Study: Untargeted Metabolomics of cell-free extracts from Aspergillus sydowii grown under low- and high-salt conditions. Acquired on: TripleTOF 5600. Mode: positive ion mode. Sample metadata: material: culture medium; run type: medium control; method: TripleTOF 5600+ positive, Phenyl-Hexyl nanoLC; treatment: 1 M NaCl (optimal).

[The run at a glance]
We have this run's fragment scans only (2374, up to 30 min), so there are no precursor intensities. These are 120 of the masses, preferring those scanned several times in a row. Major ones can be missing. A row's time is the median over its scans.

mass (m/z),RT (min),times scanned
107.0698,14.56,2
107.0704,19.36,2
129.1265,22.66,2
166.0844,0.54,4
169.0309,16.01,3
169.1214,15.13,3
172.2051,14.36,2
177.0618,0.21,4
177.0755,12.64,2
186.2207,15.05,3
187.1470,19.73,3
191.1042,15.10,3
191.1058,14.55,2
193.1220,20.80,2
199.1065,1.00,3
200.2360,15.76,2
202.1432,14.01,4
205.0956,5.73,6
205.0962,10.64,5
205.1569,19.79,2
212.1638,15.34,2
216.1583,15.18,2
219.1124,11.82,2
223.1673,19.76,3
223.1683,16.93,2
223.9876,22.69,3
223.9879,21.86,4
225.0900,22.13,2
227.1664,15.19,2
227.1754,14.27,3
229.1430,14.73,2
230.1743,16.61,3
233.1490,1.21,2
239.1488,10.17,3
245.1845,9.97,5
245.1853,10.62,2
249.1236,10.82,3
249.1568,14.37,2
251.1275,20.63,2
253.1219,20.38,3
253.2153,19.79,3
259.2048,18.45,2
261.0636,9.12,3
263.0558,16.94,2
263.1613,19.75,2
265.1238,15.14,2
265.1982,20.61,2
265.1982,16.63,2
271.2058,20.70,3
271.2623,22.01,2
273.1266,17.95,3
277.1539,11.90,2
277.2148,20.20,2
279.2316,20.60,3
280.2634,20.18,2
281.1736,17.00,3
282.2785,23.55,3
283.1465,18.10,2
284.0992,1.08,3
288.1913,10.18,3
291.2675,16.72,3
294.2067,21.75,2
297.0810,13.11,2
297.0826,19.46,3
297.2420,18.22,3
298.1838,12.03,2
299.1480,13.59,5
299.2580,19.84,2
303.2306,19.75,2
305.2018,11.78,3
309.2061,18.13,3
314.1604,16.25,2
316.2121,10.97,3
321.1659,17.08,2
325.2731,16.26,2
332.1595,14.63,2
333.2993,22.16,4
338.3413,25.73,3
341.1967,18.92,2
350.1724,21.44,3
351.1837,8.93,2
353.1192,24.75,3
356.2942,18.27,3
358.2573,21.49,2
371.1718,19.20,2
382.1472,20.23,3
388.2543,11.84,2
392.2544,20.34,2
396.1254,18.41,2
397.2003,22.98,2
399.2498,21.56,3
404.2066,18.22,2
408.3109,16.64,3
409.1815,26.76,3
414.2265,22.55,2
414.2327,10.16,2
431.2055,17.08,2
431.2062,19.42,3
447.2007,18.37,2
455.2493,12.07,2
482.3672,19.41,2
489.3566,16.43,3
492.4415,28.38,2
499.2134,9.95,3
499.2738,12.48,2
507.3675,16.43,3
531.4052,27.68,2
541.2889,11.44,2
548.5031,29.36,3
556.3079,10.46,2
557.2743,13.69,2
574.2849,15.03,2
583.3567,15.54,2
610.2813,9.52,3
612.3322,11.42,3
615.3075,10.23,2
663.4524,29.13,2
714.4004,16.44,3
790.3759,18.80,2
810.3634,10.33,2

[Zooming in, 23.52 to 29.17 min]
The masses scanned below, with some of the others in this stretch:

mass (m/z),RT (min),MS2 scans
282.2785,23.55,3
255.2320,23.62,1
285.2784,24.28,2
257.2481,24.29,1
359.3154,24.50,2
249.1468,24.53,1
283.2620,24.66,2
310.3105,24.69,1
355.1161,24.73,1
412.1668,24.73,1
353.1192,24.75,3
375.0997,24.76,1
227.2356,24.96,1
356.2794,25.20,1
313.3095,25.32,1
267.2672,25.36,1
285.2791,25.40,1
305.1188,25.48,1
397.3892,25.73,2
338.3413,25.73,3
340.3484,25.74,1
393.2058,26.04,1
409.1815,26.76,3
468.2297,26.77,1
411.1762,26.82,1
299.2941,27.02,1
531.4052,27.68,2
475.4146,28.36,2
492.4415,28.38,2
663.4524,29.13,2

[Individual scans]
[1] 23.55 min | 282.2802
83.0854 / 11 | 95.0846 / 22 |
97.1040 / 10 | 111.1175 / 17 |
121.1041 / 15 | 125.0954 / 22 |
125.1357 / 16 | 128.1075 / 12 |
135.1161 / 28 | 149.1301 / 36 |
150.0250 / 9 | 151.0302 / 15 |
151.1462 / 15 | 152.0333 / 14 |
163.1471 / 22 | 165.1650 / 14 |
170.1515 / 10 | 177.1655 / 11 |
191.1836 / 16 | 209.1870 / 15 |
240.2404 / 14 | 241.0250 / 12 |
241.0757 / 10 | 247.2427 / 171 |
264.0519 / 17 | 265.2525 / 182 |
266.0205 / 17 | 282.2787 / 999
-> Composition C18H36NO+; not identified further.
Assigned peaks:
- 282.2787: precursor
- 265.2525: C18H33O+ loss of NH3
- 247.2427: C18H31+ loss of H2O + NH3
- 165.1650: C12H21+
- 135.1161: C10H15+
- 128.1075: C7H14NO+
- 125.0954: C8H13O+
- 111.1175: C8H15+
- 95.0846: C7H11+
- 83.0854: C6H11+

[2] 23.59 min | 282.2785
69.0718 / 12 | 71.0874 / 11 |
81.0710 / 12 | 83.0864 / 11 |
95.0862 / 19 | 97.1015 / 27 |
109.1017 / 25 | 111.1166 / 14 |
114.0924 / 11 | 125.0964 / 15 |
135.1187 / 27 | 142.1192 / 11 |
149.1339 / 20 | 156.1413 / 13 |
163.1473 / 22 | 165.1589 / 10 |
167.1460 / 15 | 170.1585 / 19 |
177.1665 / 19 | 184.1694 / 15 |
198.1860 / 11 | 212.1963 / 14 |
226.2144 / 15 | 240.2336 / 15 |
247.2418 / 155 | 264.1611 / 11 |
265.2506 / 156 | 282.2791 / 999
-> Composition C18H36NO+; not identified further. Likely class: Fatty Acyls.
Assigned peaks:
- 282.2791: precursor
- 265.2506: C18H33O+ loss of NH3
- 247.2418: C18H31+ loss of H2O + NH3
- 240.2336: C15H30NO+ loss of C3H6
- 226.2144: C14H28NO+ loss of C4H8
- 198.1860: C12H24NO+ loss of C6H12
- 184.1694: C11H22NO+ loss of C7H14
- 149.1339: C11H17+
- 135.1187: C10H15+
- 125.0964: C8H13O+
- 114.0924: C6H12NO+
- 111.1166: C8H15+
- 109.1017: C8H13+
- 97.1015: C7H13+
- 95.0862: C7H11+
- 83.0864: C6H11+
- 81.0710: C6H9+
- 71.0874: C5H11+
- 69.0718: C5H9+

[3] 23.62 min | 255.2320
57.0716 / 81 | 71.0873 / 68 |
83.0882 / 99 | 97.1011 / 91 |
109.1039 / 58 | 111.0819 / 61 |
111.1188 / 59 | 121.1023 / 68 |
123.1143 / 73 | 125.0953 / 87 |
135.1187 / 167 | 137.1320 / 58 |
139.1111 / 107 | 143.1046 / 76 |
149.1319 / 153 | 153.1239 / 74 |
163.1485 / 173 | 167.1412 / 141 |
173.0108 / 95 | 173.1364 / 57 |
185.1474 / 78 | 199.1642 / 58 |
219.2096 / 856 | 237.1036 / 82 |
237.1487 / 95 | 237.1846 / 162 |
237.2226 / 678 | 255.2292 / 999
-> Composition C16H31O2+; not identified further.
Assigned peaks:
- 255.2292: precursor
- 237.2226: C16H29O+ loss of H2O
- 219.2096: C16H27+ loss of 2 H2O
- 167.1412: C11H19O+ loss of C5H12O
- 139.1111: C9H15O+
- 137.1320: C10H17+
- 135.1187: C10H15+
- 125.0953: C8H13O+
- 121.1023: C9H13+
- 111.1188: C8H15+
- 111.0819: C7H11O+
- 97.1011: C7H13+
- 71.0873: C5H11+
- 57.0716: C4H9+

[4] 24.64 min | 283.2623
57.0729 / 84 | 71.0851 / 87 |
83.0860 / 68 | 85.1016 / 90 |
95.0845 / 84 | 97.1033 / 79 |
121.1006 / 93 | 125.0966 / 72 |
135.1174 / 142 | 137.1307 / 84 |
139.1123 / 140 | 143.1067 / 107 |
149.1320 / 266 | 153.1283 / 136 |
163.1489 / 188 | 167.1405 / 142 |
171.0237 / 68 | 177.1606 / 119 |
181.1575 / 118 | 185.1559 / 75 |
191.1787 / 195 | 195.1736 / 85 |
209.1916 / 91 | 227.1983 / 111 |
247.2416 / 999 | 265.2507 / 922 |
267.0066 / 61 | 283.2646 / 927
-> Composition C18H35O2+; not identified further. Likely class: Fatty Acyls.
Assigned peaks:
- 283.2646: precursor
- 265.2507: C18H33O+ loss of H2O
- 247.2416: C18H31+ loss of 2 H2O
- 227.1983: C14H27O2+ loss of C4H8
- 209.1916: C14H25O+ loss of C4H10O
- 195.1736: C13H23O+ loss of C5H12O
- 185.1559: C11H21O2+ loss of C7H14
- 181.1575: C12H21O+
- 153.1283: C10H17O+
- 149.1320: C11H17+
- 143.1067: C8H15O2+
- 139.1123: C9H15O+
- 137.1307: C10H17+
- 135.1174: C10H15+
- 125.0966: C8H13O+
- 121.1006: C9H13+
- 95.0845: C7H11+
- 85.1016: C6H13+
- 83.0860: C6H11+
- 71.0851: C5H11+

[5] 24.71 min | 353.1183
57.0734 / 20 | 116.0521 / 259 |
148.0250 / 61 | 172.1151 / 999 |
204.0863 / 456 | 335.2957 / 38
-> Ranked ion formulas (unconfirmed): C16H21N2O5S+ 0.10. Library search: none.

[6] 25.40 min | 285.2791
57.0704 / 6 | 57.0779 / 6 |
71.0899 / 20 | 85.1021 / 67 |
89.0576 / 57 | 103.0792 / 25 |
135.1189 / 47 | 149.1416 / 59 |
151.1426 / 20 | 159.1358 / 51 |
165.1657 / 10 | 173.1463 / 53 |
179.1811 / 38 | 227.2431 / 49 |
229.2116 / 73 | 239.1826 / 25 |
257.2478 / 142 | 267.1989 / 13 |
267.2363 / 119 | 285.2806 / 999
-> Likely formula C18H36O2 ([M+H]+, ion C18H37O2+).

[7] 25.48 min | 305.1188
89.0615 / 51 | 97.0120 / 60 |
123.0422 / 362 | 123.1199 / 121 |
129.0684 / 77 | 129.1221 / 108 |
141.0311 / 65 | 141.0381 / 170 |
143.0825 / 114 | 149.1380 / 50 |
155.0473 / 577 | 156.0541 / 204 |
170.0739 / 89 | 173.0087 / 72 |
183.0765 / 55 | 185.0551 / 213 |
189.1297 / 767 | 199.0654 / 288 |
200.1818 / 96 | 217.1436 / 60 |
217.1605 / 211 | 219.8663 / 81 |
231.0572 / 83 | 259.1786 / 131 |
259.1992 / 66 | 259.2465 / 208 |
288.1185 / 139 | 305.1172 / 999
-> Fragments with one fitting formula: 149.1380 C5H17N4O+, 89.0615 C4H9O2+. Formula: undetermined. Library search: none.

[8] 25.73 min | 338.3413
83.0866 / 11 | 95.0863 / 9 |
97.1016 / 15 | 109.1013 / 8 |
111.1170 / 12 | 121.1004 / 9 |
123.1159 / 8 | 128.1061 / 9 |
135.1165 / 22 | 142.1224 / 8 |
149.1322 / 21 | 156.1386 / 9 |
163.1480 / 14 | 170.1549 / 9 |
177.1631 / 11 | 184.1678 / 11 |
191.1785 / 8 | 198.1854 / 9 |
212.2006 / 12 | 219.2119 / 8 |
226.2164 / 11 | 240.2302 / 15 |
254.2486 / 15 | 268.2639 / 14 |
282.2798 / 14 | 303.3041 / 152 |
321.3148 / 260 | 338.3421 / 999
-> C22H43NO, seen as [M+H]+: FA 22:1 amide. Double-bond position and branching are not determined. (fatty acid amide).
Assigned peaks:
- 338.3421: precursor
- 321.3148: C22H41O+ loss of NH3
- 303.3041: C22H39+ loss of H2O + NH3
- 282.2798: C18H36NO+ loss of C4H8
- 268.2639: C17H34NO+ loss of C5H10
- 254.2486: C16H32NO+ loss of C6H12
- 240.2302: C15H30NO+ loss of C7H14
- 226.2164: C14H28NO+
- 212.2006: C13H26NO+
- 198.1854: C12H24NO+
- 184.1678: C11H22NO+
- 177.1631: C13H21+
- 170.1549: C10H20NO+
- 163.1480: C12H19+
- 156.1386: C9H18NO+
- 149.1322: C11H17+
- 142.1224: C8H16NO+
- 135.1165: C10H15+
- 128.1061: C7H14NO+
- 123.1159: C9H15+
- 121.1004: C9H13+
- 111.1170: C8H15+
- 109.1013: C8H13+
- 97.1016: C7H13+

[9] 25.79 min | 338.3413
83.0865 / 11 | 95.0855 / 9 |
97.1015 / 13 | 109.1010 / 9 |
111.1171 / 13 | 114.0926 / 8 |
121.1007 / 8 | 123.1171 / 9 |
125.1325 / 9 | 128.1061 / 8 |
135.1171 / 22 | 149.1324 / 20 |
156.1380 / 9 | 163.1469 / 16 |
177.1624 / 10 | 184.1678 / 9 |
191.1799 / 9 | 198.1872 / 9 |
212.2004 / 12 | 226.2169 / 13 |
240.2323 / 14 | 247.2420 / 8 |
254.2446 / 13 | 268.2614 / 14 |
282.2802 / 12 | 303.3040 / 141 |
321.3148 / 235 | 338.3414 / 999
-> Level 3: C22H43NO | [M+H]+ | FA 22:1 amide or isomer.
Assigned peaks:
- 338.3414: precursor
- 321.3148: C22H41O+ loss of NH3
- 303.3040: C22H39+ loss of H2O + NH3
- 282.2802: C18H36NO+ loss of C4H8
- 268.2614: C17H34NO+ loss of C5H10
- 240.2323: C15H30NO+ loss of C7H14
- 226.2169: C14H28NO+
- 212.2004: C13H26NO+
- 198.1872: C12H24NO+
- 184.1678: C11H22NO+
- 177.1624: C13H21+
- 163.1469: C12H19+
- 156.1380: C9H18NO+
- 149.1324: C11H17+
- 135.1171: C10H15+
- 128.1061: C7H14NO+
- 125.1325: C9H17+
- 123.1171: C9H15+
- 121.1007: C9H13+
- 114.0926: C6H12NO+
- 111.1171: C8H15+
- 109.1010: C8H13+
- 97.1015: C7H13+

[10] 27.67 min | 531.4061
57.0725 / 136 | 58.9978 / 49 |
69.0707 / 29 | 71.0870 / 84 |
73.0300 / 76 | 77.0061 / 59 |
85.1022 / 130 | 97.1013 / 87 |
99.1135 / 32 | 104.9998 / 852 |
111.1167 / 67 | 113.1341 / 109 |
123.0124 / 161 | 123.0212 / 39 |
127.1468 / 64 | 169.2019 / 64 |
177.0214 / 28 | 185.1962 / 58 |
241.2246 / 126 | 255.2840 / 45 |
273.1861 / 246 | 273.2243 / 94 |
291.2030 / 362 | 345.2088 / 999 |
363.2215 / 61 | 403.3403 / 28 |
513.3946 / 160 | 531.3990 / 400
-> Likely formula C30H58O5S ([M+H]+, ion C30H59O5S+). Likely class: Carboxylic acids and derivatives.
Assigned peaks:
- 513.3946: C30H57O4S+ loss of H2O
- 363.2215: C18H35O5S+
- 345.2088: C18H33O4S+
- 127.1468: C9H19+
- 123.0124: C3H7O3S+
- 113.1341: C8H17+
- 111.1167: C8H15+
- 104.9998: C3H5O2S+
- 97.1013: C7H13+
- 85.1022: C6H13+
- 77.0061: C2H5OS+
- 73.0300: C3H5O2+
- 71.0870: C5H11+
Possible structures for C30H58O5S [M+H]+ (probability):
- Didodecyl 3,3'-sulphinylbispropionate, CCCCCCCCCCCCOC(=O)CC[S+]([O-])CCC(=O)OCCCCCCCCCCCC, p=21%
- CCCCCCCCCCCCOC(=O)CCSCCC(=O)OCCCCCCC(O)CCCCC, p=12%
- other, p=67%

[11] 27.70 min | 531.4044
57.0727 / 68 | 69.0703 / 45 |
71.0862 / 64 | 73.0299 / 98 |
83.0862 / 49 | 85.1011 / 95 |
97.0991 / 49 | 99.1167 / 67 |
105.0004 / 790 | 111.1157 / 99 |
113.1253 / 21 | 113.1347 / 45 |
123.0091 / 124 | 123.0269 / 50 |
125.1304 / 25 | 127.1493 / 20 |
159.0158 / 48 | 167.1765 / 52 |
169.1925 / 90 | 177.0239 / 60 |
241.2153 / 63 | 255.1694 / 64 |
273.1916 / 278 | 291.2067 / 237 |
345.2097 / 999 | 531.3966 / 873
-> Level 3: C30H58O5S | [M+H]+ | CCCCCCCCCCCCOC(=O)CCSCCC(=O)OCCCCCCC(O)CCCCC or isomer Chain, branch and double-bond positions are not determined. Compound class: Organic acids and derivatives / Carboxylic acids and derivatives.
Assigned peaks:
- 345.2097: C18H33O4S+
- 273.1916: C15H29O2S+
- 241.2153: C15H29O2+
- 127.1493: C9H19+
- 111.1157: C8H15+
- 105.0004: C3H5O2S+
- 99.1167: C7H15+
- 85.1011: C6H13+
- 83.0862: C6H11+
- 73.0299: C3H5O2+
- 71.0862: C5H11+

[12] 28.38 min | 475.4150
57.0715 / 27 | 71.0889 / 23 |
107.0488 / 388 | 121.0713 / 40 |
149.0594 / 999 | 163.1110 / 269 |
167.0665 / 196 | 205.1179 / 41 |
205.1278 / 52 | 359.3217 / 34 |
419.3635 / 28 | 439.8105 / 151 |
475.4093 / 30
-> Tentatively octadecyl 3-(3-tert-butyl-4-hydroxyphenyl)propanoate, CCCCCCCCCCCCCCCCCCOC(=O)CCc1ccc(O)c(C(C)(C)C)c1 or a related isomer (C31H54O3, [M+H]+). Likely class: Fatty Acyls.
Assigned peaks:
- 475.4093: precursor
- 163.1110: C11H15O+
- 149.0594: C9H9O2+
- 107.0488: C7H7O+
Possible structures for C31H54O3 [M+H]+ (probability):
- octadecyl 3-(3-tert-butyl-4-hydroxyphenyl)propanoate, CCCCCCCCCCCCCCCCCCOC(=O)CCc1ccc(O)c(C(C)(C)C)c1, p=42%
- tetradecyl 3-(3,5-ditert-butyl-4-hydroxyphenyl)propanoate, CCCCCCCCCCCCCCOC(=O)CCc1cc(C(C)(C)C)c(O)c(C(C)(C)C)c1, p=4%
- other, p=54%

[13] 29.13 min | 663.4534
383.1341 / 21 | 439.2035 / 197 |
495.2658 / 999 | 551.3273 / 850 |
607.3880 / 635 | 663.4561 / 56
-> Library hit: Tris(2,4-di-tert-butylphenyl)phosphate; C42H63O4P; [M+H]+; CC(C)(C)c1ccc(OP(=O)(Oc2ccc(C(C)(C)C)cc2C(C)(C)C)Oc2ccc(C(C)(C)C)cc2C(C)(C)C)c(C(C)(C)C)c1.
Assigned peaks:
- 663.4561: precursor
- 607.3880: C38H56O4P+ loss of C4H8
- 551.3273: C34H48O4P+
- 495.2658: C30H40O4P+
- 439.2035: C26H32O4P+

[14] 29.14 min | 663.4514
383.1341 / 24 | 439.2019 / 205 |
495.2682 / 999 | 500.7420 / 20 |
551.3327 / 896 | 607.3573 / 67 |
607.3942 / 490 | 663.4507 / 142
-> Level 2: Tris(2,4-di-tert-butylphenyl)phosphate | C42H63O4P | [M+H]+ | O=P(Oc1ccc(C(C)(C)C)cc1C(C)(C)C)(Oc1ccc(C(C)(C)C)cc1C(C)(C)C)Oc1ccc(C(C)(C)C)cc1C(C)(C)C. Belongs to Organic acids and derivatives > Organic phosphoric acids and derivatives.
Assigned peaks:
- 663.4507: precursor
- 607.3942: C38H56O4P+ loss of C4H8
- 551.3327: C34H48O4P+
- 495.2682: C30H40O4P+
- 439.2019: C26H32O4P+

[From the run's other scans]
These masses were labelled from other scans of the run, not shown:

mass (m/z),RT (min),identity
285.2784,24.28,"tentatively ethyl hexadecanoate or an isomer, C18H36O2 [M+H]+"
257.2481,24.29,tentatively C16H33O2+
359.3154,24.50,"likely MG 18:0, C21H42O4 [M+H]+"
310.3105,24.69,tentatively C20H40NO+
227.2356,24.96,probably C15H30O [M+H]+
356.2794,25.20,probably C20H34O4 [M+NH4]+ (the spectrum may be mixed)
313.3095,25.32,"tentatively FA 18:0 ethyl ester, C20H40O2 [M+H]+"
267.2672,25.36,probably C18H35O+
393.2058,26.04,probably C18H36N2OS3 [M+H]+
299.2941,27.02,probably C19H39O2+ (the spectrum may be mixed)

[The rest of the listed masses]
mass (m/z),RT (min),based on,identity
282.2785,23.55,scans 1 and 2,C18H36NO+
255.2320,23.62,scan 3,C16H31O2+
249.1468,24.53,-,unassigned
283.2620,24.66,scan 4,C18H35O2+
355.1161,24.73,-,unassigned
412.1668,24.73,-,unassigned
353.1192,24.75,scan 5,unassigned
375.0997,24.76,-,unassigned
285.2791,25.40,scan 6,probably C18H36O2 [M+H]+
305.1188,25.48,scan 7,unassigned
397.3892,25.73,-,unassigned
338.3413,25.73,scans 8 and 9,"putatively FA 22:1 amide, C22H43NO [M+H]+, usually a lab contaminant"
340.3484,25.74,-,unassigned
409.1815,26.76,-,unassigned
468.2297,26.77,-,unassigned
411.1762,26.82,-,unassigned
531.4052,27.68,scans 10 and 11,"tentatively CCCCCCCCCCCCOC(=O)CCSCCC(=O)OCCCCCCC(O)CCCCC or an isomer, C30H58O5S [M+H]+, usually a lab contaminant"
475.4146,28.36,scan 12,"tentatively octadecyl 3-(3-tert-butyl-4-hydroxyphenyl)propanoate or an isomer, C31H54O3 [M+H]+, usually a lab contaminant"
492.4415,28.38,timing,"probably [M+NH4]+ of the molecule that gives 475.4146 (C31H54O3), usually a lab contaminant"
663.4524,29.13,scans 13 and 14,"putatively Tris(2,4-di-tert-butylphenyl)phosphate, C42H63O4P [M+H]+, usually a lab contaminant"

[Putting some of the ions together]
- At 28.36 min, 2 masses probably come from one molecule, tentatively octadecyl 3-(3-tert-butyl-4-hydroxyphenyl)propanoate or an isomer (C31H54O3), usually a lab contaminant: 475.4146 [M+H]+ and 492.4415 [M+NH4]+.